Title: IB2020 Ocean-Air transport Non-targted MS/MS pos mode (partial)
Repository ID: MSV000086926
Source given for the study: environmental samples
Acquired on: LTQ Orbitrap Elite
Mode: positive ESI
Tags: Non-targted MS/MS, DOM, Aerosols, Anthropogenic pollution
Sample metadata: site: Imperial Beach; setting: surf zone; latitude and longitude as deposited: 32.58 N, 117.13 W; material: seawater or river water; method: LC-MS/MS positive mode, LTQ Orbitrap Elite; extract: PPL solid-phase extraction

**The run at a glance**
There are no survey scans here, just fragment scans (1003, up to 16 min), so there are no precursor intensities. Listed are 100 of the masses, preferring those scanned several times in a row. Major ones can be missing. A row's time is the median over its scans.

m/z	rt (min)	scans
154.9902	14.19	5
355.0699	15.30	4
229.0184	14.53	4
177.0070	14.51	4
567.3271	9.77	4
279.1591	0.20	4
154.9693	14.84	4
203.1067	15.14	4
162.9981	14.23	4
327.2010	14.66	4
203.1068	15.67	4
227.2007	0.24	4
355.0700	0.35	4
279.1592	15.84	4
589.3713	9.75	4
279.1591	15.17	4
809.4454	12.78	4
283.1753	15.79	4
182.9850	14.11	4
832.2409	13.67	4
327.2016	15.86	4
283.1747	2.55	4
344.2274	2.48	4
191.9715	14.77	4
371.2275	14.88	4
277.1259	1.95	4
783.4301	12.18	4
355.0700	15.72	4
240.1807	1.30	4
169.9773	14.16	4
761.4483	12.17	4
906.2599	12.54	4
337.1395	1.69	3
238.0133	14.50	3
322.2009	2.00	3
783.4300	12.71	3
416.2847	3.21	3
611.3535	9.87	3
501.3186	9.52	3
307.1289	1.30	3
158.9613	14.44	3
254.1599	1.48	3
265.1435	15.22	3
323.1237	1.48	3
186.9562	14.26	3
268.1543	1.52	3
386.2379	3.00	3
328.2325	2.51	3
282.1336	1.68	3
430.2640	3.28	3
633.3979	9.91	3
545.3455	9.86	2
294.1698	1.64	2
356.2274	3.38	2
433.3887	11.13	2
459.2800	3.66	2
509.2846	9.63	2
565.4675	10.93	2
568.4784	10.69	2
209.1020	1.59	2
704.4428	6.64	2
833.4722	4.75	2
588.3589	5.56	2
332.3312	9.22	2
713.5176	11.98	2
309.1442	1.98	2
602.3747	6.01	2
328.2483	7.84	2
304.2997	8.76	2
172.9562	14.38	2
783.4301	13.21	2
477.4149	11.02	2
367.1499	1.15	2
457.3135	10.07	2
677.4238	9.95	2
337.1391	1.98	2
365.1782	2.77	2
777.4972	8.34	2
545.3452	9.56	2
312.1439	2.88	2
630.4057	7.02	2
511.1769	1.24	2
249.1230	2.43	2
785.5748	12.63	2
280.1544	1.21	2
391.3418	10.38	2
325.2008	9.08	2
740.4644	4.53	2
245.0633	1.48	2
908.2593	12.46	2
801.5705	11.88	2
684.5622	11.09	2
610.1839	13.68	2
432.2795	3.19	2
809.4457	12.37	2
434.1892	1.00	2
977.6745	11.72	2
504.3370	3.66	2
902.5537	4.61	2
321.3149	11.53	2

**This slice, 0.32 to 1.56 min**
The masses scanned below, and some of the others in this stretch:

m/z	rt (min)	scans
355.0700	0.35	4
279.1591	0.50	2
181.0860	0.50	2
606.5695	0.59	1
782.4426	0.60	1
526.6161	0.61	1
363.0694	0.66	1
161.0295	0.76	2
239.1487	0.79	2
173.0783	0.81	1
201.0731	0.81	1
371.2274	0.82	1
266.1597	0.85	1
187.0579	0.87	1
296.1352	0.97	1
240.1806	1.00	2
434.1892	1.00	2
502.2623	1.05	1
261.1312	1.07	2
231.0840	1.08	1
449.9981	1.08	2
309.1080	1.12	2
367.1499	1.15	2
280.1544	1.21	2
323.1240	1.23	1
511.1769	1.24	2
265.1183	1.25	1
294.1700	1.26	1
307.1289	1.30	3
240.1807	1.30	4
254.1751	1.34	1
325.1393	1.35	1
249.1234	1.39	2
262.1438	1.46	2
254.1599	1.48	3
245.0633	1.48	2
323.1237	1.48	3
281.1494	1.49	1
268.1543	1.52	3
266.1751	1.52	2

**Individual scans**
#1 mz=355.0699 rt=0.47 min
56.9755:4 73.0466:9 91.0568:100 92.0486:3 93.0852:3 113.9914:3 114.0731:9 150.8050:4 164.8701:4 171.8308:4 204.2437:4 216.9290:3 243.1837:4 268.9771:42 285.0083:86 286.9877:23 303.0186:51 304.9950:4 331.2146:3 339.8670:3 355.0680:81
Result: Likely siloxane background ion. This scan alone may not settle the call. Estimated probability 0.93.

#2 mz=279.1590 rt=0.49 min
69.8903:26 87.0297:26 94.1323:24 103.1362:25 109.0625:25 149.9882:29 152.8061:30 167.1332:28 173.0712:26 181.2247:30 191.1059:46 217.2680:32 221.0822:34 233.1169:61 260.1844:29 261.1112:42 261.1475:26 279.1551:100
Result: Ion formula C16H23O4+; adduct and structure open.

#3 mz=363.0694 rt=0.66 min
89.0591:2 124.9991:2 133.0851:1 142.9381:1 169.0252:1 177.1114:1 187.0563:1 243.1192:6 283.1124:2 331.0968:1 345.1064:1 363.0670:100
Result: Mass differences fit SO3 to 283.1124. Fragments with one fitting formula: 89.0591 C4H9O2+. Often a marker: 89.0591 (polyethylene glycol unit); isomers are possible.

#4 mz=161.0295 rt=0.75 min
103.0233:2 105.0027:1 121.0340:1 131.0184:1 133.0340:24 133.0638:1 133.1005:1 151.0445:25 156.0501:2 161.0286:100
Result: Probably not a sample metabolite as such: magnesium adduct ion, MgC4H9O5+. This scan alone may not settle the call. Estimated probability 0.92.

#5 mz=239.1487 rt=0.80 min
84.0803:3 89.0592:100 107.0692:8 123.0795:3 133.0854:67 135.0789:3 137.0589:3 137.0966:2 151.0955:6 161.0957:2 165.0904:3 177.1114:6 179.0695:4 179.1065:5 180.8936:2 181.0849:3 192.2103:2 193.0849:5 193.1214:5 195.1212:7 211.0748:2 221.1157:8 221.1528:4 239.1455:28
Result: Likely pentaethylene glycol, OCCOCCOCCOCCOCCO or a close isomer (C10H22O6, [M+H]+). Estimated probability 0.79.
Peak assignments: 89.0592: C4H9O2+; 107.0692: C4H11O3+; 133.0854: C6H13O3+; 151.0955: C6H15O4+; 177.1114: C8H17O4+; 195.1212: C8H19O5+; 239.1455: precursor
Chance of each structure for C10H22O6 [M+H]+: pentaethylene glycol, OCCOCCOCCOCCOCCO (49%); something else (51%)

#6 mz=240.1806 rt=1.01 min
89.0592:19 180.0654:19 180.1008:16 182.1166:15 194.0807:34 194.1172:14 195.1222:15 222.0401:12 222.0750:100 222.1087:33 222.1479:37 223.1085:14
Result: Ion formula C10H26NO5+; adduct and structure open. This scan alone may not settle the call.

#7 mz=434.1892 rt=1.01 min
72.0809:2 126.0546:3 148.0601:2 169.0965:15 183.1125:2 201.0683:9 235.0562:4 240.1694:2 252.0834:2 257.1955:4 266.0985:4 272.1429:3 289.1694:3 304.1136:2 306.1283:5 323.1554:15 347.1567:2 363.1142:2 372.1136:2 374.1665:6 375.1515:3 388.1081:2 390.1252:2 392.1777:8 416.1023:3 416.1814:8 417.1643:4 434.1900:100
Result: Mass differences fit C2H2O to 392.1777, C2H4O2 to 374.1665. Ranked ion formulas (unconfirmed): C19H29N3NaO7+ 0.52; C22H26F2N3O4+ 0.16. Top candidate: [M+Na]+ of C19H29N3O7. Under C19H29N3NaO7+: peaks explained: 392.1777 C17H27N3NaO6+, 390.1252 C16H21N3NaO7+, 375.1515 C17H24N2NaO6+, 374.1665 C17H25N3NaO5+, 363.1142 C15H20N2NaO7+, 347.1567 C16H24N2NaO5+, 323.1554 C14H24N2NaO5+, 306.1283 C11H20N3O7+, 272.1429 C8H22N3O7+, 252.0834 C10H15NNaO5+, 240.1694 C12H22N3O2+, 201.0683 C16H9+, 183.1125 C9H15N2O2+, 169.0965 C8H13N2O2+, 148.0601 C5H10NO4+, 126.0546 C6H8NO2+, 72.0809 C4H10N+.

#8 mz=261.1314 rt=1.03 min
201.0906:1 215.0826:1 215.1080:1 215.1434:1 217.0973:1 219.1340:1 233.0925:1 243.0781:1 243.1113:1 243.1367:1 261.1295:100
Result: Ion formula probably C10H22NaO6+. Another ion of the same compound would help confirm this.

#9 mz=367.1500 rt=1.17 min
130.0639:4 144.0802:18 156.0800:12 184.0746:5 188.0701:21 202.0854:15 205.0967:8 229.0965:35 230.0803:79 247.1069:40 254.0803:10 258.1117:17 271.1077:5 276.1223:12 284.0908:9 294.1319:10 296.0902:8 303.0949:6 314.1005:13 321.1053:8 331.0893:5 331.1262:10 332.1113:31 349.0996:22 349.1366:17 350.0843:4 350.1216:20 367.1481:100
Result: [M+H]+ of C17H22N2O7; best candidate, uncertain: Tryptophan 2-C-mannoside, NC(Cc1c(C2OC(CO)C(O)C(O)C2O)[nH]c2ccccc12)C(=O)O. Estimated probability 0.60.
Peak assignments: 130.0639: C9H8N+; 144.0802: C10H10N+; 156.0800: C11H10N+; 188.0701: C11H10NO2+; 202.0854: C12H12NO2+; 205.0967: C11H13N2O2+; 229.0965: C13H13N2O2+; 230.0803: C13H12NO3+; 247.1069: C13H15N2O3+; 254.0803: C15H12NO3+; 258.1117: C15H16NO3+; 271.1077: C15H15N2O3+; 276.1223: C15H18NO4+; 284.0908: C16H14NO4+; 294.1319: C15H20NO5+; 296.0902: C17H14NO4+; 303.0949: C15H15N2O5+; 314.1005: C17H16NO5+; 321.1053: C15H17N2O6+; 331.1262: C17H19N2O5+; 332.1113: C17H18NO6+; 349.1366: C17H21N2O6+; 350.1216: C17H20NO7+; 367.1481: precursor
Chance of each structure for C17H22N2O7 [M+H]+: Tryptophan 2-C-mannoside, NC(Cc1c(C2OC(CO)C(O)C(O)C2O)[nH]c2ccccc12)C(=O)O (60%); O=C(O)C1Cc2c([nH]c3ccccc23)C(C(O)C(O)C(O)C(O)CO)N1 (10%); 1-beta-D-Glucopyranosyl-L-tryptophan, NC(Cc1cn(C2OC(CO)C(O)C(O)C2O)c2ccccc12)C(=O)O (6%); something else (24%)

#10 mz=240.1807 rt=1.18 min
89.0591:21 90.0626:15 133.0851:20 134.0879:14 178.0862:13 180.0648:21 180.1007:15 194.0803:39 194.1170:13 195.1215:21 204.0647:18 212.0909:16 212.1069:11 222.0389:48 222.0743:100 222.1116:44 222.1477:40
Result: Ion formula C10H26NO5+; adduct and structure open. This scan alone may not settle the call.

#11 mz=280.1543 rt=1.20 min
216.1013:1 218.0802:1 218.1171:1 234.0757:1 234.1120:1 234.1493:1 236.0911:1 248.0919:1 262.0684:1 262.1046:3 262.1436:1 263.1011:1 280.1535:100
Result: Ion formula probably C15H22NO4+. This scan alone may not settle the call.

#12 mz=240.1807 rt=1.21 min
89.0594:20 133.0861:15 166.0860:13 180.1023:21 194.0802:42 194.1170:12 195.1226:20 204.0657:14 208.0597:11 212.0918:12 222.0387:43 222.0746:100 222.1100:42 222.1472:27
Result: Ion formula C10H26NO5+; adduct and structure open. This scan alone may not settle the call.

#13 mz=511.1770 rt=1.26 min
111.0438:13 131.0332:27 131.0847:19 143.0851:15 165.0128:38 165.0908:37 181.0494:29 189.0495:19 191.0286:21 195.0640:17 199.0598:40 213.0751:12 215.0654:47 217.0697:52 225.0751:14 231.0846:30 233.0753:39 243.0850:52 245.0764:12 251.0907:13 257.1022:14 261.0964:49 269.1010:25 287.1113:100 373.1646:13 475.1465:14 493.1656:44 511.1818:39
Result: Mass differences fit H2O to 493.1656. Ranked ion formulas (unconfirmed): C19H31N2O14+ 0.78. Top candidate: [M+H]+ of C19H30N2O14. Under C19H31N2O14+: fragments: 493.1656 C19H29N2O13+, 287.1113 C13H19O7+, 269.1010 C13H17O6+, 261.0964 C11H17O7+, 257.1022 C12H17O6+, 251.0907 C13H15O5+, 245.0764 C9H13N2O6+, 243.0850 C11H15O6+, 233.0753 C8H13N2O6+, 231.0846 C10H15O6+, 225.0751 C11H13O5+, 217.0697 C9H13O6+, 215.0654 C8H11N2O5+, 213.0751 C10H13O5+, 199.0598 C9H11O5+, 195.0640 C10H11O4+, 191.0286 C5H7N2O6+, 189.0495 C6H9N2O5+, 181.0494 C9H9O4+, 165.0908 C10H13O2+, 165.0128 C3H5N2O6+, 143.0851 C11H11+, 131.0847 C10H11+, 131.0332 C5H7O4+, 111.0438 C6H7O2+.

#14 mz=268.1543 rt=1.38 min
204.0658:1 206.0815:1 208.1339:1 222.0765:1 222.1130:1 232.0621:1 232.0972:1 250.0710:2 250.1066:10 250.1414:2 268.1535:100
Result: Ion formula C14H22NO4+; adduct and structure open. This scan alone may not settle the call.

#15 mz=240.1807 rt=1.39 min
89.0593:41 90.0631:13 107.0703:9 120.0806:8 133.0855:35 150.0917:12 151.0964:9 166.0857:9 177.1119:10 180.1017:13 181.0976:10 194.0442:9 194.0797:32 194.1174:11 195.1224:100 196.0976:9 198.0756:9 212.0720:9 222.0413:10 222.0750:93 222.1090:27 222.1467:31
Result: [M+NH4]+ of C10H22O5; best candidate, uncertain: 3,6,9,12-Tetraoxatetradecan-1-ol, CCOCCOCCOCCOCCO.

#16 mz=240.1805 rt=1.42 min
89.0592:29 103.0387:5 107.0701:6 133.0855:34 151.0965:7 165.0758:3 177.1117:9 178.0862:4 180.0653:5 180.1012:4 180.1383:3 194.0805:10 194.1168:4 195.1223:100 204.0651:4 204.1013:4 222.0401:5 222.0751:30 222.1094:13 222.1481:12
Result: [M+NH4]+ of C10H22O5; best candidate, uncertain: 3,6,9,12-Tetraoxatetradecan-1-ol, CCOCCOCCOCCOCCO. Estimated probability 0.62.
Peak assignments: 89.0592: C4H9O2+; 103.0387: C4H7O3+; 107.0701: C4H11O3+; 151.0965: C6H15O4+; 177.1117: C8H17O4+; 195.1223: C8H19O5+
Chance of each structure for C10H22O5 [M+NH4]+: 3,6,9,12-Tetraoxatetradecan-1-ol, CCOCCOCCOCCOCCO (62%); something else (38%)

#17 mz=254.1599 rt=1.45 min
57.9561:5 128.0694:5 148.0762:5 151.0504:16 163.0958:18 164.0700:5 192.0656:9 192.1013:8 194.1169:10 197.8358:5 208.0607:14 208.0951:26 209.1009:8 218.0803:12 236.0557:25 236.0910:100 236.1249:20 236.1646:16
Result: Ion formula C10H24NO6+; adduct and structure open. This scan alone may not settle the call.

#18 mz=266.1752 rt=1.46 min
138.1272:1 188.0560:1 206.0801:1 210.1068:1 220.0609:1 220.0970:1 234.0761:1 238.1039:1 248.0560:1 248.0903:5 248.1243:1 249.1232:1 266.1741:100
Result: Ion formula probably C15H24NO3+. The call may need more than this one scan.

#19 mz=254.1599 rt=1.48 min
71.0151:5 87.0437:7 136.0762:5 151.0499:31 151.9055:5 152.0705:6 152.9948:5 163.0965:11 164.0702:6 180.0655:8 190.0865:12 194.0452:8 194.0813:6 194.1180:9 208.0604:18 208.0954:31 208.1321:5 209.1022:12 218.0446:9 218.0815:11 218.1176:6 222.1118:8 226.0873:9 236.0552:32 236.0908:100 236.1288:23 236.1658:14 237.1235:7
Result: Ion formula C10H24NO6+; adduct and structure open. This scan alone may not settle the call.

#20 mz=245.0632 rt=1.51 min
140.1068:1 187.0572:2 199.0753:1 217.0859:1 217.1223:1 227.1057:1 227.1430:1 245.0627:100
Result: Ion formula probably C8H14NaO7+.

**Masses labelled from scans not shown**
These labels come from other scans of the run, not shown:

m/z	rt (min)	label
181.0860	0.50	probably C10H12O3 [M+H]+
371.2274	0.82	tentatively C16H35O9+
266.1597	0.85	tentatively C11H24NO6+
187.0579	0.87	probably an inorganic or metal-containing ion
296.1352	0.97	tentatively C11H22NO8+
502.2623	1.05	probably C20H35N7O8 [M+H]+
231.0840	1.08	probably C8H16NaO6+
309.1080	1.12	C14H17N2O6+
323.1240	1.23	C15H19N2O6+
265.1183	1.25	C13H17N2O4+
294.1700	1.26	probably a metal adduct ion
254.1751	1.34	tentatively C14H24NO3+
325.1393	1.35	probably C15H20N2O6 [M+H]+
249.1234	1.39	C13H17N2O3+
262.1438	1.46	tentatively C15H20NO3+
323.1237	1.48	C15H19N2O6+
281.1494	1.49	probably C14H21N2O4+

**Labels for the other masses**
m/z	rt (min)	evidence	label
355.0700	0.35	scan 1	probably a siloxane background ion
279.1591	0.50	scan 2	probably C16H23O4+
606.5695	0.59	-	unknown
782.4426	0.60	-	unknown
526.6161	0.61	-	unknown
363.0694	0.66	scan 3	unknown
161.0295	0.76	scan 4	probably a magnesium adduct ion
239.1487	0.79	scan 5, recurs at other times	likely pentaethylene glycol or an isomer, C10H22O6 [M+H]+, usually a lab contaminant (perhaps background, or a peak's tail)
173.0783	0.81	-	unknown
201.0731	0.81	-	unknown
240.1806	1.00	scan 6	probably C10H26NO5+
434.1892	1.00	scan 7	unknown
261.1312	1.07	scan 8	tentatively C10H22NaO6+
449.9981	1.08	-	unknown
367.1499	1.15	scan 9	tentatively Tryptophan 2-C-mannoside, C17H22N2O7 [M+H]+
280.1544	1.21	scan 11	tentatively C15H22NO4+
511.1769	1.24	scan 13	unknown
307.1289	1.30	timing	probably [M+H-H2O]+ of the molecule that gives 325.1393 (C15H20N2O6)
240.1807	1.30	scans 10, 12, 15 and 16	tentatively 3,6,9,12-Tetraoxatetradecan-1-ol, C10H22O5 [M+NH4]+, usually a lab contaminant
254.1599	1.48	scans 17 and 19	probably C10H24NO6+
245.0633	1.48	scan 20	tentatively C8H14NaO7+
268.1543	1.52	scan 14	probably C14H22NO4+
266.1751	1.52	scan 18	tentatively C15H24NO3+

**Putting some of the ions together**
- At 1.35 min, 2 masses probably come from one molecule, C15H20N2O6: 325.1393 [M+H]+ and 307.1289 [M+H-H2O]+.